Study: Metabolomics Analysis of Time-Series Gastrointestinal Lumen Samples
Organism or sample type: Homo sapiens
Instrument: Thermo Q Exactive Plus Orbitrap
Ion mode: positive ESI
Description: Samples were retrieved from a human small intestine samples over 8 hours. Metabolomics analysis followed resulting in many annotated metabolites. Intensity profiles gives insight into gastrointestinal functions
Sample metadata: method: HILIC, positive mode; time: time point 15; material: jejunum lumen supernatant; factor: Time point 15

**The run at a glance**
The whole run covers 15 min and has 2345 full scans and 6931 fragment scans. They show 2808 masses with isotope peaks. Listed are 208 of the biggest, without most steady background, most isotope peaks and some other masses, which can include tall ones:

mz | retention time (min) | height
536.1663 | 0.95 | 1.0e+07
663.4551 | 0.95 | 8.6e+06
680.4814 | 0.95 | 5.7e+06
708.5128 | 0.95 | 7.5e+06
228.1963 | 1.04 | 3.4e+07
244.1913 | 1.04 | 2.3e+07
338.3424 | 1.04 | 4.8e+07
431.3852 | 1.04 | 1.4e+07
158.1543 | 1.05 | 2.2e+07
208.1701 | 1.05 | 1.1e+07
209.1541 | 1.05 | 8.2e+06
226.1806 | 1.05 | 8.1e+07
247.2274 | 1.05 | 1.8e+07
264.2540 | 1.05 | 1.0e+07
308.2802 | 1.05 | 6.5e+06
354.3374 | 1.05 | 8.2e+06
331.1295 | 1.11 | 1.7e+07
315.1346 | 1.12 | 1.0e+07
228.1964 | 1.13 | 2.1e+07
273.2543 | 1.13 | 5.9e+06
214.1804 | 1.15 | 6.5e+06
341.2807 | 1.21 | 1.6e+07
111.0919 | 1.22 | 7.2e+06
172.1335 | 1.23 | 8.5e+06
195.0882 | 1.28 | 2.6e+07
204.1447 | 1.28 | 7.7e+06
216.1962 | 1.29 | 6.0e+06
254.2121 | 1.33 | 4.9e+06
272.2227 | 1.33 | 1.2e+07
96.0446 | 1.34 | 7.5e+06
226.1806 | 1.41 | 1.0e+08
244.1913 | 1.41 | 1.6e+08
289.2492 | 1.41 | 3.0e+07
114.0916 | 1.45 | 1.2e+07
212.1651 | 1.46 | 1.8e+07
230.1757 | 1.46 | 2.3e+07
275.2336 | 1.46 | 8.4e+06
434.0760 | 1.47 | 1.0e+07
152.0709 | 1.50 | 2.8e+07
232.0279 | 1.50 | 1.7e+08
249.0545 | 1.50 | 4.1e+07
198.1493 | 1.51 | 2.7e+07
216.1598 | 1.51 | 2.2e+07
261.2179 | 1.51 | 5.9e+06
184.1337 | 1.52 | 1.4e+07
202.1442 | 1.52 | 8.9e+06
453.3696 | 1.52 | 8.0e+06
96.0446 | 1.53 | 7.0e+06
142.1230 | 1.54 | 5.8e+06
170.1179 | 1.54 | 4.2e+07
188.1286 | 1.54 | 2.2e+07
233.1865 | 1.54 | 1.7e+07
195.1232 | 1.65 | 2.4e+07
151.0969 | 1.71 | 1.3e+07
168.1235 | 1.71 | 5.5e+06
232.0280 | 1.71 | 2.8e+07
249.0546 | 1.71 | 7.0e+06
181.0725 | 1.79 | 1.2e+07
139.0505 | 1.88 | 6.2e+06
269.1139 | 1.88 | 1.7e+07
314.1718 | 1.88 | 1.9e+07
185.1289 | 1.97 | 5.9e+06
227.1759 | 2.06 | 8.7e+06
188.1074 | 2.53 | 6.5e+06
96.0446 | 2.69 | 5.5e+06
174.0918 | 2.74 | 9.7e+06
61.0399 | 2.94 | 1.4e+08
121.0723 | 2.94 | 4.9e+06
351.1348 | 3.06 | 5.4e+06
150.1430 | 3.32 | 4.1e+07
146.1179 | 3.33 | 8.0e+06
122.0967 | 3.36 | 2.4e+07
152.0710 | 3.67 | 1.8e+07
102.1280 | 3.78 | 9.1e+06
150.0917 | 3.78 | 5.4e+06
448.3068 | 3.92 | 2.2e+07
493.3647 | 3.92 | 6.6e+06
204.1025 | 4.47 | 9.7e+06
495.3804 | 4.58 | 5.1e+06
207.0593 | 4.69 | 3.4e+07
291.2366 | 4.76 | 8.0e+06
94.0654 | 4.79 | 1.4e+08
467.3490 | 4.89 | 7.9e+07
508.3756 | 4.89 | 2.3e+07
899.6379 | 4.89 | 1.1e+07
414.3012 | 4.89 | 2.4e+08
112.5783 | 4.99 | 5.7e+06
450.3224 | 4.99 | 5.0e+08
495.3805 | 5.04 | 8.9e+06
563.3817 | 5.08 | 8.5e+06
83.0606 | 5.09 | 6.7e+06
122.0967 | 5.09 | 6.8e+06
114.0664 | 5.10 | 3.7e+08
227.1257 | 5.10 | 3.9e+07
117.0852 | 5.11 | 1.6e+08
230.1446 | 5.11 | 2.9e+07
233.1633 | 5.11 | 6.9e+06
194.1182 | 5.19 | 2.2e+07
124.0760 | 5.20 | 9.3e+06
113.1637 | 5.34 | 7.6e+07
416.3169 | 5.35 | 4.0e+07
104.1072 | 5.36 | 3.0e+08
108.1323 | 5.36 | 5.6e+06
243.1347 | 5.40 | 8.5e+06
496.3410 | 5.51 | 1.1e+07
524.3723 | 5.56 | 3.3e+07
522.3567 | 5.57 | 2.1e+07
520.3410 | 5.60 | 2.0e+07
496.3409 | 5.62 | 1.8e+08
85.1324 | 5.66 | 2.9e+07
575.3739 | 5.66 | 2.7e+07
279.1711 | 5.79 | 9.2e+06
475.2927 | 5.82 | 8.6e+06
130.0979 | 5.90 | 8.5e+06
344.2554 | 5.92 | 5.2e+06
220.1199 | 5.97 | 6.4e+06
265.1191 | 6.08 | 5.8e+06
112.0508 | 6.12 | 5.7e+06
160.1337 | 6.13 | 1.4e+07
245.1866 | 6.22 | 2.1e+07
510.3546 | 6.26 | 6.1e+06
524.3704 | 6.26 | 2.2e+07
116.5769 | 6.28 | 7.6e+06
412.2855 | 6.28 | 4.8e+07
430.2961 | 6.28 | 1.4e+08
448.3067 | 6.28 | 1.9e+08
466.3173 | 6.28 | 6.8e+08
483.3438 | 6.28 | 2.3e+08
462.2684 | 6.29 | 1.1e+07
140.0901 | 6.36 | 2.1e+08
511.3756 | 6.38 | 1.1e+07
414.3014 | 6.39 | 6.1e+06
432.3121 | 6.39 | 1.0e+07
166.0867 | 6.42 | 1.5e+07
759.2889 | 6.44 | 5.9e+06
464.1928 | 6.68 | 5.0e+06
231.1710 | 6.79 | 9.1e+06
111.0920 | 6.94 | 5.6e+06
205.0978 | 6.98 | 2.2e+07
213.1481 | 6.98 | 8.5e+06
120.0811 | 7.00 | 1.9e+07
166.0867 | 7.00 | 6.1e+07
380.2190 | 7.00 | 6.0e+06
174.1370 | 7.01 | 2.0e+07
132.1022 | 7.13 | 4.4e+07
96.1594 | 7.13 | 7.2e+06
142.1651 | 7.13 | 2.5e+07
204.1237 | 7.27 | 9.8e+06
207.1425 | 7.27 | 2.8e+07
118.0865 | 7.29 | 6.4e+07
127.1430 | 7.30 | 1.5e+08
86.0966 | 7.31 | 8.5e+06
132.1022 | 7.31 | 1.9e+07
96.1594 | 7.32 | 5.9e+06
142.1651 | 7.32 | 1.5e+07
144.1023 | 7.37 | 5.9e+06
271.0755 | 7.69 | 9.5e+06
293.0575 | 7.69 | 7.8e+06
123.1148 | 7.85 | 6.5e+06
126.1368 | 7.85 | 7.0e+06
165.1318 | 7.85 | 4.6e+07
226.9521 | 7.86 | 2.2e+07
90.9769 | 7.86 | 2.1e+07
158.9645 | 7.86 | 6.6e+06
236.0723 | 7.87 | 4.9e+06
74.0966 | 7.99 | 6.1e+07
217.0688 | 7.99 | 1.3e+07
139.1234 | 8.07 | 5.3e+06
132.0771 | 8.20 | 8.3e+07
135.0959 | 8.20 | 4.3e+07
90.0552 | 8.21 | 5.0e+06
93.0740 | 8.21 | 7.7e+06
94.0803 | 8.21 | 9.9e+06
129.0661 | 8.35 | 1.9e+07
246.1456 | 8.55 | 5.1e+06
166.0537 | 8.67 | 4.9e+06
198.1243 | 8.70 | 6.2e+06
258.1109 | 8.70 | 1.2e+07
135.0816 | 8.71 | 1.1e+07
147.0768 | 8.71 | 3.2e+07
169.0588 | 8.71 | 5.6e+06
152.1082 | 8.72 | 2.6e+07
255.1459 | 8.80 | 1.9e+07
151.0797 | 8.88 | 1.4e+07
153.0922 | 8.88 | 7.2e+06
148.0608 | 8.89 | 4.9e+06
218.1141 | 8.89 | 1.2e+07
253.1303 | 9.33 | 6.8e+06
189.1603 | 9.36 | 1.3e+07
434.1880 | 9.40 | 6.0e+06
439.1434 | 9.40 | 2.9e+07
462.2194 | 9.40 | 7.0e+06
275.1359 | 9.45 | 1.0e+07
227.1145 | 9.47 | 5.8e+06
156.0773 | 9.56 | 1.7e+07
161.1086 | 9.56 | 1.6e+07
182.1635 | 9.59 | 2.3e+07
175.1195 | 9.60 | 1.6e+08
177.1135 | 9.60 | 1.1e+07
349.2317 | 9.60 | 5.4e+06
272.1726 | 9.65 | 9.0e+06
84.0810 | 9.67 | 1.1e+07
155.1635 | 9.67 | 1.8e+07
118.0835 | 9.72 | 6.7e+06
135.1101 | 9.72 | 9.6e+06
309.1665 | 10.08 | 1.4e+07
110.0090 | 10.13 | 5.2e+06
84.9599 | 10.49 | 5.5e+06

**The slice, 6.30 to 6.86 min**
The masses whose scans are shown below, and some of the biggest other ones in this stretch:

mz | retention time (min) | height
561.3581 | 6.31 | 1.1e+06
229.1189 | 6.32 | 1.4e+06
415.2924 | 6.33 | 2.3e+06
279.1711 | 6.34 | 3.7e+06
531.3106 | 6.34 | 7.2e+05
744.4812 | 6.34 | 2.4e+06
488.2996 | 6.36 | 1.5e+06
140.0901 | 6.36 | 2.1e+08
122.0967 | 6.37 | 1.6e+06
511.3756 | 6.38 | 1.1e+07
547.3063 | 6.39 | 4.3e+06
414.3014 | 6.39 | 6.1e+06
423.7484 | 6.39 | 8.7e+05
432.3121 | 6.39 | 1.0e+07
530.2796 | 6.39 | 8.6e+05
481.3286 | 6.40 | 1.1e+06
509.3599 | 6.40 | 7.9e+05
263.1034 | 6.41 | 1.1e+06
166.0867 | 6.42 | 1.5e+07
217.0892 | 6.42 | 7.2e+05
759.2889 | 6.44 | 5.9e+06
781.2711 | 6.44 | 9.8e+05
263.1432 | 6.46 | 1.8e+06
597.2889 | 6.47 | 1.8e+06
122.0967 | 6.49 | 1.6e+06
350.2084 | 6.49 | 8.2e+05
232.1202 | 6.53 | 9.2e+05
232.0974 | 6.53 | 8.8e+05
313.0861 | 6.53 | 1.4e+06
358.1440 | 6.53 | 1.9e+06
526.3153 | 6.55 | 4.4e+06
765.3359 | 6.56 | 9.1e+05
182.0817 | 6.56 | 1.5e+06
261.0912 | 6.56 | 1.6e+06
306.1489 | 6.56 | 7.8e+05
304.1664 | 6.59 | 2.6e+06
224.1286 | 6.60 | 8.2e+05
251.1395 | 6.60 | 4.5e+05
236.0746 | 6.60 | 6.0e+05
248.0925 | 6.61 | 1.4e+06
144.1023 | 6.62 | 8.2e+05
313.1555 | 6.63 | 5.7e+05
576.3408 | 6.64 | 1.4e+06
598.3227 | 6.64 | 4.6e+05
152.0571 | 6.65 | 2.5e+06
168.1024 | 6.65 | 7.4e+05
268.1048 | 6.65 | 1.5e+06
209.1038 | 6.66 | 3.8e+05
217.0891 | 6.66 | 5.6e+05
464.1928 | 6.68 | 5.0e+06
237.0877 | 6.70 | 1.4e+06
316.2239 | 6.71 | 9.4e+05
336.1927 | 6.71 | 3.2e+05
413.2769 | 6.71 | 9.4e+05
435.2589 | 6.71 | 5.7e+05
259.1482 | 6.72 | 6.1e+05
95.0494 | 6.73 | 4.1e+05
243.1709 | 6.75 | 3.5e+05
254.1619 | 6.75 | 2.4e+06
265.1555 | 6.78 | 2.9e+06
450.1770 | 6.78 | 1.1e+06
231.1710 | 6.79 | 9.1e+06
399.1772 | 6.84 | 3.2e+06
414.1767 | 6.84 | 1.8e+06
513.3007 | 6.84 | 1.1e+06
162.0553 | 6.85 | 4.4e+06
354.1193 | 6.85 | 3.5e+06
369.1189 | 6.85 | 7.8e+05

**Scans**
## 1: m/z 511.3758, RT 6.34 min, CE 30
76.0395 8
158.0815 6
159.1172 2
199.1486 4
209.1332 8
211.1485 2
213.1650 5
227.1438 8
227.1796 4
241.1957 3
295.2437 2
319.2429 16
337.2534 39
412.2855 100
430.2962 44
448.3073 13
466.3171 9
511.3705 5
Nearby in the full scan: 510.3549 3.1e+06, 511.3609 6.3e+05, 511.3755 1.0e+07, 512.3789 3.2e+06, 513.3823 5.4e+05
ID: Likely formula C28H47NO6 ([M+NH4]+, ion C28H51N2O6+). Class: Steroids and steroid derivatives.
Peak assignments:
- m/z 76.0395 C2H6NO2+
- m/z 158.0815 C7H12NO3+
- m/z 209.1332 C16H17+
- m/z 213.1650 C16H21+
- m/z 227.1438 C16H19O+
- m/z 412.2855 C26H38NO3+
- m/z 430.2962 C26H40NO4+
- m/z 448.3073 C26H42NO5+
- m/z 466.3171 C26H44NO6+ (C2H7N lost)
- m/z 511.3705 precursor

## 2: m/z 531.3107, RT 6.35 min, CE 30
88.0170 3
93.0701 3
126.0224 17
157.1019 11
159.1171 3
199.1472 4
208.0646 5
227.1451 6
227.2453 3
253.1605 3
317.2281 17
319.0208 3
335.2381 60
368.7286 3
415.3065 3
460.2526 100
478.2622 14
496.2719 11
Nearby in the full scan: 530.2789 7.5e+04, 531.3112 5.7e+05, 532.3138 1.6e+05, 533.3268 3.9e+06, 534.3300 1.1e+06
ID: [M+NH4]+ of C26H43NO7S; a weak lead is CC(CCC(=O)NCCS(=O)(=O)O)C1CCC2C3C(O)CC4CC(=O)CCC4(C)C3CC(O)C12C or something close to it. Class: Steroids and steroid derivatives.
Peak assignments:
- m/z 126.0224 C2H8NO3S+
- m/z 157.1019 C12H13+
- m/z 208.0646 C7H14NO4S+
- m/z 317.2281 C24H29+
- m/z 460.2526 C26H38NO4S+
- m/z 478.2622 C26H40NO5S+ (2 H2O + NH3 lost)

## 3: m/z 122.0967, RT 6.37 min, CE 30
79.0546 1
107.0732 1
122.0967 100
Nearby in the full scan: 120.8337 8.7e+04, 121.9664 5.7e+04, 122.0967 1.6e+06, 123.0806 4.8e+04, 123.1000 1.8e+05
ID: Likely formula C8H11N ([M+H]+, ion C8H12N+). A better scan would help confirm this.
Peak assignments:
- m/z 79.0546 C6H7+ (C2H5N lost)
- m/z 107.0732 C7H9N+•
- m/z 122.0967 precursor
Ranked candidates for C8H11N [M+H]+:
- 2,4,6-Trimethylpyridine, Cc1cc(C)nc(C)c1: 37%
- 2,6-Xylidine, Cc1cccc(C)c1N: 5%
- other: 58%

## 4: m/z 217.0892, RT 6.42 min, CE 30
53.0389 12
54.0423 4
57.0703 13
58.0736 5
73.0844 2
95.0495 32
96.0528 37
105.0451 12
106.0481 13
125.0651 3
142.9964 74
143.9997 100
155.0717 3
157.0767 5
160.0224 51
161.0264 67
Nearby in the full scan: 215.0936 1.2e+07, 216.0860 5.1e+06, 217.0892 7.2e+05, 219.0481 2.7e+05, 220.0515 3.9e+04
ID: Probably not a sample metabolite as such: magnesium adduct ion, MgC4H16N3O4Na+.

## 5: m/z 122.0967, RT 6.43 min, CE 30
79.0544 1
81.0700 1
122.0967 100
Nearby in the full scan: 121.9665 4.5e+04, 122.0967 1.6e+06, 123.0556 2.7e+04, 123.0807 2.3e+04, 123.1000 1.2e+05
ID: The ion is C8H12N+. A better scan would help confirm this.
Peak assignments:
- m/z 79.0544 C6H7+ (C2H5N lost)
- m/z 81.0700 C6H9+ (C2H3N lost)
- m/z 122.0967 precursor

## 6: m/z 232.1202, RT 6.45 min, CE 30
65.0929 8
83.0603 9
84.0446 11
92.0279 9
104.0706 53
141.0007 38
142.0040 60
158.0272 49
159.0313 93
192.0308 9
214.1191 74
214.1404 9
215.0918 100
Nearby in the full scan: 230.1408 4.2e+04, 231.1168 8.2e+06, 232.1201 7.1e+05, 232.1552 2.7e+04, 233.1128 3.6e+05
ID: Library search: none. No confident formula. By mass alone: 84.0446 C4H6NO+, 83.0603 C4H7N2+.

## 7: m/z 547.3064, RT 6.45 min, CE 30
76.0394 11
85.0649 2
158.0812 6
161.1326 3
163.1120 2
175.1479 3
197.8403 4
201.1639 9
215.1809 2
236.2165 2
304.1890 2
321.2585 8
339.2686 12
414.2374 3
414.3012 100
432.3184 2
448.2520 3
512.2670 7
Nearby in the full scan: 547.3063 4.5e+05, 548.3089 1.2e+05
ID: The ion is C26H47N2O8S+.

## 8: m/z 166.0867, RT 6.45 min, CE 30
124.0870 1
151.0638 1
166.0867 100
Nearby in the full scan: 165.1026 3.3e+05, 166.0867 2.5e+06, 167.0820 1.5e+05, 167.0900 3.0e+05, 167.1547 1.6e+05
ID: [M+H]+ of C9H11NO2; best candidate, uncertain: 4-(Dimethylamino)benzoic acid, CN(C)c1ccc(C(=O)O)cc1.
Peak assignments:
- m/z 151.0638 C8H9NO2+•
- m/z 166.0867 precursor
Ranked candidates for C9H11NO2 [M+H]+:
- 4-(Dimethylamino)benzoic acid, CN(C)c1ccc(C(=O)O)cc1: 63%
- other: 37%

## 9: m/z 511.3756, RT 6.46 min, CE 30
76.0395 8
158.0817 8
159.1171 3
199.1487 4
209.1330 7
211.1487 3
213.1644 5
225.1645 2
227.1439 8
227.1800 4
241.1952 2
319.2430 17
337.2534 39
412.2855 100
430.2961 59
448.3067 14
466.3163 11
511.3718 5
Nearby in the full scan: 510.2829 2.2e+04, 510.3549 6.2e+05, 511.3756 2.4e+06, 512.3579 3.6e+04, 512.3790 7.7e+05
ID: Likely formula C28H47NO6 ([M+NH4]+, ion C28H51N2O6+). Class: Steroids and steroid derivatives.
Peak assignments:
- m/z 76.0395 C2H6NO2+
- m/z 158.0817 C7H12NO3+
- m/z 199.1487 C15H19+
- m/z 209.1330 C16H17+
- m/z 213.1644 C16H21+
- m/z 227.1439 C16H19O+
- m/z 412.2855 C26H38NO3+
- m/z 430.2961 C26H40NO4+
- m/z 448.3067 C26H42NO5+
- m/z 466.3163 C26H44NO6+ (C2H7N lost)
- m/z 511.3718 precursor

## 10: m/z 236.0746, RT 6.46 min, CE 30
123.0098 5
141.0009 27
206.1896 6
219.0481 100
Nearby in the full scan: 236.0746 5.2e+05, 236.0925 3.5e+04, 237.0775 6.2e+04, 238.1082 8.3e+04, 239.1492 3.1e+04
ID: Tentative composition C12H14NO2S+.
Peak assignments:
- m/z 141.0009 C6H5O2S+ (C6H9N lost)
- m/z 219.0481 C12H11O2S+ (NH3 lost)

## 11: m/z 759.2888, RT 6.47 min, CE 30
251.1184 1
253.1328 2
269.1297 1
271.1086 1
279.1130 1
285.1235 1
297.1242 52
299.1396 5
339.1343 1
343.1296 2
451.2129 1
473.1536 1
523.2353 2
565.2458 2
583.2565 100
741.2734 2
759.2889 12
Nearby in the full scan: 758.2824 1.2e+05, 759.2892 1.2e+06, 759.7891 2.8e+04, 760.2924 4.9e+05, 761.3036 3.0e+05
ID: Tentative composition C39H43N4O12+. Class: Tetrapyrroles and derivatives. A better scan would help confirm this.
Peak assignments:
- m/z 297.1242 C17H17N2O3+
- m/z 299.1396 C17H19N2O3+
- m/z 583.2565 C33H35N4O6+ (C6H8O6 lost)
- m/z 759.2889 precursor

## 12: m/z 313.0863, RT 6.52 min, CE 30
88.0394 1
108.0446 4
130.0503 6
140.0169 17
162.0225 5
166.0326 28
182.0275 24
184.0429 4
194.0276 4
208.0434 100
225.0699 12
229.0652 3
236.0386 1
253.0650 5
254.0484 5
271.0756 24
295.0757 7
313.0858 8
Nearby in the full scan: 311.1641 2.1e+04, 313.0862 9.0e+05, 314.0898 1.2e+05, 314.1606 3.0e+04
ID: The ion is C13H17N2O5S+. Class: Carboxylic acids and derivatives.
Peak assignments:
- m/z 108.0446 C6H6NO+
- m/z 130.0503 C5H8NO3+ (C8H9NO2S lost)
- m/z 140.0169 C6H6NOS+ (C7H11NO4 lost)
- m/z 162.0225 C5H8NO3S+ (C8H9NO2 lost)
- m/z 166.0326 C8H8NOS+ (C5H9NO4 lost)
- m/z 182.0275 C8H8NO2S+ (C5H9NO3 lost)
- m/z 184.0429 C8H10NO2S+ (C5H7NO3 lost)
- m/z 194.0276 C9H8NO2S+ (C4H9NO3 lost)
- m/z 208.0434 C10H10NO2S+ (C3H7NO3 lost)
- m/z 225.0699 C10H13N2O2S+ (C3H4O3 lost)
- m/z 253.0650 C11H13N2O3S+ (C2H4O2 lost)
- m/z 254.0484 C11H12NO4S+ (C2H5NO lost)
- m/z 271.0756 C11H15N2O4S+ (C2H2O lost)
- m/z 295.0757 C13H15N2O4S+ (H2O lost)
- m/z 313.0858 precursor

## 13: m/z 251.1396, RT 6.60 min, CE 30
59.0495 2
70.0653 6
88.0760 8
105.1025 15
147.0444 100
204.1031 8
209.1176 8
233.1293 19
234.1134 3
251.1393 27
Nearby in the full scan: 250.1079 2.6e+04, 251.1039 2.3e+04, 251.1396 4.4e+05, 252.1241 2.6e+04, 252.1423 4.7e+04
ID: Likely formula C13H18N2O3 ([M+H]+, ion C13H19N2O3+).
Peak assignments:
- m/z 70.0653 C4H8N+ (C9H11NO3 lost)
- m/z 88.0760 C4H10NO+ (C9H9NO2 lost)
- m/z 105.1025 C4H13N2O+ (C9H6O2 lost)
- m/z 147.0444 C9H7O2+ (C4H12N2O lost)
- m/z 204.1031 C12H14NO2+ (CH5NO lost)
- m/z 209.1176 C12H17O3+ (CH2N2 lost)
- m/z 233.1293 C13H17N2O2+ (H2O lost)
- m/z 251.1393 precursor
Ranked candidates for C13H18N2O3 [M+H]+:
- 1-Coumaroyl-2-hydroxyputrescine, NCCC(O)CNC(=O)C=Cc1ccc(O)cc1: 33%
- other: 67%

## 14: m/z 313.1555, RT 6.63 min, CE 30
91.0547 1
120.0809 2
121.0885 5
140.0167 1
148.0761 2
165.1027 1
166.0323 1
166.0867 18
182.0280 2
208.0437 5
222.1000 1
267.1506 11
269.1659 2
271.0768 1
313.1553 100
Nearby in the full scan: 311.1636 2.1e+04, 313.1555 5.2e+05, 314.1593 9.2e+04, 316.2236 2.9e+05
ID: Likely formula C18H20N2O3 ([M+H]+, ion C18H21N2O3+).
Peak assignments:
- m/z 120.0809 C8H10N+ (C10H11NO3 lost)
- m/z 121.0885 C8H11N+•
- m/z 148.0761 C9H10NO+ (C9H11NO2 lost)
- m/z 165.1027 C9H13N2O+ (C9H8O2 lost)
- m/z 166.0867 C9H12NO2+ (C9H9NO lost)
- m/z 267.1506 C17H19N2O+ (CH2O2 lost)
- m/z 269.1659 C17H21N2O+ (CO2 lost)
- m/z 313.1553 precursor

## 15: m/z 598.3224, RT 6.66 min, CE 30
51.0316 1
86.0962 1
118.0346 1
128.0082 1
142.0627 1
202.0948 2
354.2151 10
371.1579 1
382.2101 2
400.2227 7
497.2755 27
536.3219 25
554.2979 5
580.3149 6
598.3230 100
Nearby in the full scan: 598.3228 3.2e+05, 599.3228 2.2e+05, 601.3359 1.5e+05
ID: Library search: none. No confident formula.

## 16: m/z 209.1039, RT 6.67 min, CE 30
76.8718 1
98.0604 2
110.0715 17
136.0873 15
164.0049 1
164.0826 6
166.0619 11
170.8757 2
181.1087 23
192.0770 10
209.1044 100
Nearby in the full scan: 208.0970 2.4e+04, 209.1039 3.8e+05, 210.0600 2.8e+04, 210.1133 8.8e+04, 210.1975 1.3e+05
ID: Likely formula C9H12N4O2 ([M+H]+, ion C9H13N4O2+). Class: Carboxylic acids and derivatives.
Peak assignments:
- m/z 98.0604 C5H8NO+ (C4H5N3O lost)
- m/z 110.0715 C5H8N3+ (C4H5NO2 lost)
- m/z 136.0873 C7H10N3+ (C2H3NO2 lost)
- m/z 164.0826 C8H10N3O+ (CH3NO lost)
- m/z 166.0619 C7H8N3O2+ (C2H5N lost)
- m/z 181.1087 C8H13N4O+ (CO lost)
- m/z 192.0770 C9H10N3O2+ (NH3 lost)
- m/z 209.1044 precursor
Ranked candidates:
- 3-(1H-imidazol-5-ylmethyl)-6-methylpiperazine-2,5-dione, CC1NC(=O)C(Cc2cnc[nH]2)NC1=O as [M+H]+ (in silico): 10%
- Alanylhistidine, CC(N)C(=O)NC(Cc1cnc[nH]1)C(=O)O as [M+H-H2O]+: 6%
- 3-(1H-imidazol-5-ylmethyl)-1-methylpiperazine-2,5-dione, CN1CC(=O)NC(Cc2cnc[nH]2)C1=O as [M+H]+: 3%
- other: 81%

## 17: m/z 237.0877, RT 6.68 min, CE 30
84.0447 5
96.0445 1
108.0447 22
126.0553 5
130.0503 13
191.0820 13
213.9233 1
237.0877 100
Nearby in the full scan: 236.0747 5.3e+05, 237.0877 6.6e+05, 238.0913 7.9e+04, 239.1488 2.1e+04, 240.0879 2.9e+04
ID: Likely formula C11H12N2O4 ([M+H]+, ion C11H13N2O4+). Class: Carboxylic acids and derivatives.
Peak assignments:
- m/z 84.0447 C4H6NO+ (C7H7NO3 lost)
- m/z 96.0445 C5H6NO+ (C6H7NO3 lost)
- m/z 108.0447 C6H6NO+ (C5H7NO3 lost)
- m/z 126.0553 C6H8NO2+ (C5H5NO2 lost)
- m/z 130.0503 C5H8NO3+ (C6H5NO lost)
- m/z 191.0820 C10H11N2O2+ (CH2O2 lost)
- m/z 237.0877 precursor

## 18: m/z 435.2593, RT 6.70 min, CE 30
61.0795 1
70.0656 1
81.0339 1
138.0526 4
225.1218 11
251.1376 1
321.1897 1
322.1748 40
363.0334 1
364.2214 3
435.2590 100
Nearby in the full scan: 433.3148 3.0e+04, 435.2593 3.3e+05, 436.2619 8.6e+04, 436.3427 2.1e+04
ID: Likely formula C20H36N4O5 ([M+Na]+, ion C20H36N4NaO5+).
Peak assignments:
- m/z 138.0526 C5H9NNaO2+
- m/z 225.1218 C9H18N2NaO3+
- m/z 322.1748 C14H25N3NaO4+ (C6H11NO lost)
- m/z 364.2214 C17H31N3NaO4+ (C3H5NO lost)
- m/z 435.2590 precursor

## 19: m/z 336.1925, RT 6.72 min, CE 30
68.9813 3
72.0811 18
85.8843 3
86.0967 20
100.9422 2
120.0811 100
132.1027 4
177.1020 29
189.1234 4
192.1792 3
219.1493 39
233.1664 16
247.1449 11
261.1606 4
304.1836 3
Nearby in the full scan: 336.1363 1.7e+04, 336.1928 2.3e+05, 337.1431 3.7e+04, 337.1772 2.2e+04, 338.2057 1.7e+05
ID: Likely formula C17H25N3O4 ([M+H]+, ion C17H26N3O4+).
Peak assignments:
- m/z 72.0811 C4H10N+
- m/z 86.0967 C5H12N+
- m/z 120.0811 C8H10N+
- m/z 177.1020 C10H13N2O+ (C7H13NO3 lost)
- m/z 189.1234 C8H17N2O3+ (C9H9NO lost)
- m/z 219.1493 C13H19N2O+ (C4H7NO3 lost)
- m/z 233.1664 C14H21N2O+ (C3H5NO3 lost)
- m/z 247.1449 C14H19N2O2+ (C3H7NO2 lost)
Ranked candidates for C17H25N3O4 [M+H]+:
- Phe-Val-Ala, CC(NC(=O)C(NC(=O)C(N)Cc1ccccc1)C(C)C)C(=O)O: 45%
- Phe-Ala-Val, CC(NC(=O)C(N)Cc1ccccc1)C(=O)NC(C(=O)O)C(C)C: 8%
- other: 47%

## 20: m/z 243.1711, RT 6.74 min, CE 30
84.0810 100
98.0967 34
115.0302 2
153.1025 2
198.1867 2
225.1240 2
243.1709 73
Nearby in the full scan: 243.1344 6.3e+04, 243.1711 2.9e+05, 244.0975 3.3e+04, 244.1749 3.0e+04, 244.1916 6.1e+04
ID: Likely formula C12H22N2O3 ([M+H]+, ion C12H23N2O3+). Class: Carboxylic acids and derivatives.
Peak assignments:
- m/z 84.0810 C5H10N+ (C7H13NO3 lost)
- m/z 98.0967 C6H12N+ (C6H11NO3 lost)
- m/z 243.1709 precursor

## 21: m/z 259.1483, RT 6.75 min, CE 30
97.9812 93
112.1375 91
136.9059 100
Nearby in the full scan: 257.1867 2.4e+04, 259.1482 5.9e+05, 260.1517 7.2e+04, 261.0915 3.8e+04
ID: The ion is C12H23N2O2S+. A better scan would help confirm this.

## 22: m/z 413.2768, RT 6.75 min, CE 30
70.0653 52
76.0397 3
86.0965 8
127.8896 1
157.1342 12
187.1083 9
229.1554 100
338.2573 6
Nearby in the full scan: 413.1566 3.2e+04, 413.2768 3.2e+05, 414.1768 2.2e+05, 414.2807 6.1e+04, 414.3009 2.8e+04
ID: Comes out with scan 18, and together they fit one molecule, C20H36N4O5, as [M+Na]+ there and [M+H]+ here. [M+H]+ of C20H36N4O5; a weak lead is CCC(C)C(NC(=O)C(N)CC(C)C)C(=O)N1CCCC1C(=O)NC(C)C(=O)O or something close to it. Class: Polypeptides.
Peak assignments:
- m/z 70.0653 C4H8N+
- m/z 86.0965 C5H12N+
- m/z 157.1342 C8H17N2O+
- m/z 187.1083 C8H15N2O3+
- m/z 229.1554 C11H21N2O3+ (C9H16N2O2 lost)

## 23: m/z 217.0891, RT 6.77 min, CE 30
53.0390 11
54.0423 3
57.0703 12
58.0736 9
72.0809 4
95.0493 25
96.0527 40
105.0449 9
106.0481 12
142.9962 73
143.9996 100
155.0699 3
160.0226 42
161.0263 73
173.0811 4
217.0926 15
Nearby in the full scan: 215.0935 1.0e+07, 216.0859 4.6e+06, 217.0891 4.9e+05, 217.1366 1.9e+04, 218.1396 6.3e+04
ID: Probably not a sample metabolite as such: magnesium adduct ion, MgC4H16N3O4Na+.

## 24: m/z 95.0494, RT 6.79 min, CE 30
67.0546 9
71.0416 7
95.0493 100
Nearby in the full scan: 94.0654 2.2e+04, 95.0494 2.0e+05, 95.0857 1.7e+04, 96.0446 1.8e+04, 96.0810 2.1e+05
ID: The ion is C6H7O+. A better scan would help confirm this.
Peak assignments:
- m/z 67.0546 C5H7+ (CO lost)
- m/z 95.0493 precursor
Ranked candidates:
- 2-ethynylbut-3-enal, C#CC(C=C)C=O as [M+H]+: 25%
- 5-Methylfurfuryl alcohol, Cc1ccc(CO)o1 as [M+H-H2O]+: 4%
- 3-methylpenta-1,2,4-trien-1-one, C=CC(C)=C=C=O as [M+H]+: 3%
- other: 68%

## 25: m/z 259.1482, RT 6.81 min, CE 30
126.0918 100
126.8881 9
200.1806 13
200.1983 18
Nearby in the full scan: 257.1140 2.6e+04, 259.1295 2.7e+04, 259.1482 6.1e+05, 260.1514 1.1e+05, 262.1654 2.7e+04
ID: The ion is C12H23N2O2S+. A better scan would help confirm this.
Peak assignments:
- m/z 126.0918 C7H12NO+ (C5H11NOS lost)

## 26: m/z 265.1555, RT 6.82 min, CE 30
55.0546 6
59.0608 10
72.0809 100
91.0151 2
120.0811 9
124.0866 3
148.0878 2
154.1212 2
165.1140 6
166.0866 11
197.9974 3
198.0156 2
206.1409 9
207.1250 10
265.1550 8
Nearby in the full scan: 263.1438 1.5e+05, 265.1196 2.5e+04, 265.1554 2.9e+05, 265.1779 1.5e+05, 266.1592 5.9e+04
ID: [M+H]+ of C14H20N2O3; probably Valylphenylalanine, CC(C)C(N)C(=O)NC(Cc1ccccc1)C(=O)O or a near isomer.
Peak assignments:
- m/z 55.0546 C4H7+
- m/z 59.0608 C2H7N2+
- m/z 72.0809 C4H10N+ (C10H11NO3 lost)
- m/z 120.0811 C8H10N+ (C6H11NO3 lost)
- m/z 166.0866 C9H12NO2+ (C5H9NO lost)
- m/z 265.1550 precursor

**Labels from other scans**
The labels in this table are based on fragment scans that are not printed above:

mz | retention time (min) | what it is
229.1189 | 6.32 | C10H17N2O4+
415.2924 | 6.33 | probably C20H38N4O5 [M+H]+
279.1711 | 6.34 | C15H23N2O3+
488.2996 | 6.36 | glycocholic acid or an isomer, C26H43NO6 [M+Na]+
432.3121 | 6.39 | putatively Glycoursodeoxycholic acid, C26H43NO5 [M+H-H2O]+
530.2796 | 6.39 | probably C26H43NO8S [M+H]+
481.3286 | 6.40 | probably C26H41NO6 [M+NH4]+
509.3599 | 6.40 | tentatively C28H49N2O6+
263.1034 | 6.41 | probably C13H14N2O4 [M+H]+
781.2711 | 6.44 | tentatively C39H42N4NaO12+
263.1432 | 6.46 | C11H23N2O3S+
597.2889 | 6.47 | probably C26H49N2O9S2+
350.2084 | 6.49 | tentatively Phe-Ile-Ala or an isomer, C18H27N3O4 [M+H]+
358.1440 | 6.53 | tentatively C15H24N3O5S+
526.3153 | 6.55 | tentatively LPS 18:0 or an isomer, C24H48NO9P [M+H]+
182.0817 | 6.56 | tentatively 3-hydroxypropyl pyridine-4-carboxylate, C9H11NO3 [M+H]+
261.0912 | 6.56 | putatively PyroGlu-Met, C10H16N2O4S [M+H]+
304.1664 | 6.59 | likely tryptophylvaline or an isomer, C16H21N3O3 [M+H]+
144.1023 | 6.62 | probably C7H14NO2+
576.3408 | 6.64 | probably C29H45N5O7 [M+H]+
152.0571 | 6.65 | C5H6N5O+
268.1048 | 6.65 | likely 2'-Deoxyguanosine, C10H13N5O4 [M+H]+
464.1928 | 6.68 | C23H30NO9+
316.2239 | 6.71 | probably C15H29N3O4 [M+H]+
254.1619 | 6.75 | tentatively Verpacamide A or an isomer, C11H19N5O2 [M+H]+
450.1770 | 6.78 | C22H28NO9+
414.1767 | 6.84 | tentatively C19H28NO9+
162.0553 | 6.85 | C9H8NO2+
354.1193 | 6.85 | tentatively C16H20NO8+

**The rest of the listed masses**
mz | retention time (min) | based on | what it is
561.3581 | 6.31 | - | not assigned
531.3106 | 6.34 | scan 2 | tentatively CC(CCC(=O)NCCS(=O)(=O)O)C1CCC2C3C(O)CC4CC(=O)CCC4(C)C3CC(O)C12C or an isomer, C26H43NO7S [M+NH4]+
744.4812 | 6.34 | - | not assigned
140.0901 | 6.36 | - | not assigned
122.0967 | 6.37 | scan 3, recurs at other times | probably C8H11N [M+H]+ (perhaps background, or a peak's tail)
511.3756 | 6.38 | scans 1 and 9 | probably C28H47NO6 [M+NH4]+
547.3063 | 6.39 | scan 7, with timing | probably [M+NH4]+ of the molecule that gives 530.2796 (C26H43NO8S)
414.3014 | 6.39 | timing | probably [M+H-2H2O]+ of the molecule that gives 432.3121 (putatively Glycoursodeoxycholic acid)
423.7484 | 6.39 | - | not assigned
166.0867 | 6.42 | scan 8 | tentatively 4-(Dimethylamino)benzoic acid, C9H11NO2 [M+H]+
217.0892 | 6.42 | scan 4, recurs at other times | probably a magnesium adduct ion (perhaps background, or a peak's tail)
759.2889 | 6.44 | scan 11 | tentatively C39H43N4O12+
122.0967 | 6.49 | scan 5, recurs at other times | probably C8H12N+ (perhaps background, or a peak's tail)
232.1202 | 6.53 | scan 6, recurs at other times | not assigned (perhaps background, or a peak's tail)
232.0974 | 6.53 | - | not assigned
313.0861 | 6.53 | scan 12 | C13H17N2O5S+
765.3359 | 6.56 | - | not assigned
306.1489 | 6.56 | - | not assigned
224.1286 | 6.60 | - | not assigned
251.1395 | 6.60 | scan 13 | probably C13H18N2O3 [M+H]+
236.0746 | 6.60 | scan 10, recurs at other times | tentatively C12H14NO2S+ (perhaps background, or a peak's tail)
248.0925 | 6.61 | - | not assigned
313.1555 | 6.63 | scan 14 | probably C18H20N2O3 [M+H]+
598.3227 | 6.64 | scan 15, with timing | probably [M+Na]+ of the molecule that gives 576.3408 (C29H45N5O7)
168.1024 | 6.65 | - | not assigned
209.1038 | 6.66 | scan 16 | probably C9H12N4O2 [M+H]+
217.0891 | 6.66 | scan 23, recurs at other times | probably a magnesium adduct ion (perhaps background, or a peak's tail)
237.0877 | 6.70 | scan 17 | probably C11H12N2O4 [M+H]+
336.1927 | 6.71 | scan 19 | probably C17H25N3O4 [M+H]+
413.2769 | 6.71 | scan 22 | tentatively CCC(C)C(NC(=O)C(N)CC(C)C)C(=O)N1CCCC1C(=O)NC(C)C(=O)O or an isomer, C20H36N4O5 [M+H]+
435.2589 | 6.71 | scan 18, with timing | probably [M+Na]+ of the molecule that gives 413.2769 (C20H36N4O5)
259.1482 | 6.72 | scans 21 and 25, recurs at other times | probably C12H23N2O2S+ (perhaps background, or a peak's tail)
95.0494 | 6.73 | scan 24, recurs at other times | probably C6H7O+ (perhaps background, or a peak's tail)
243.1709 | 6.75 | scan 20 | probably C12H22N2O3 [M+H]+
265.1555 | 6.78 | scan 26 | likely Valylphenylalanine or an isomer, C14H20N2O3 [M+H]+
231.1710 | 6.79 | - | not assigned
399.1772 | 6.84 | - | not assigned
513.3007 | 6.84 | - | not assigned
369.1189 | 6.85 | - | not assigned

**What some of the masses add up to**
- At 6.39 min, 2 masses probably come from one molecule, putatively Glycoursodeoxycholic acid (C26H43NO5): 432.3121 [M+H-H2O]+ and 414.3014 [M+H-2H2O]+.
- At 6.39 min, 2 masses probably come from one molecule, C26H43NO8S: 530.2796 [M+H]+ and 547.3063 [M+NH4]+.
- At 6.64 min, 2 masses probably come from one molecule, C29H45N5O7: 576.3408 [M+H]+ and 598.3227 [M+Na]+.
- At 6.71 min, 2 masses probably come from one molecule, tentatively CCC(C)C(NC(=O)C(N)CC(C)C)C(=O)N1CCCC1C(=O)NC(C)C(=O)O or an isomer (C20H36N4O5): 413.2769 [M+H]+ and 435.2589 [M+Na]+.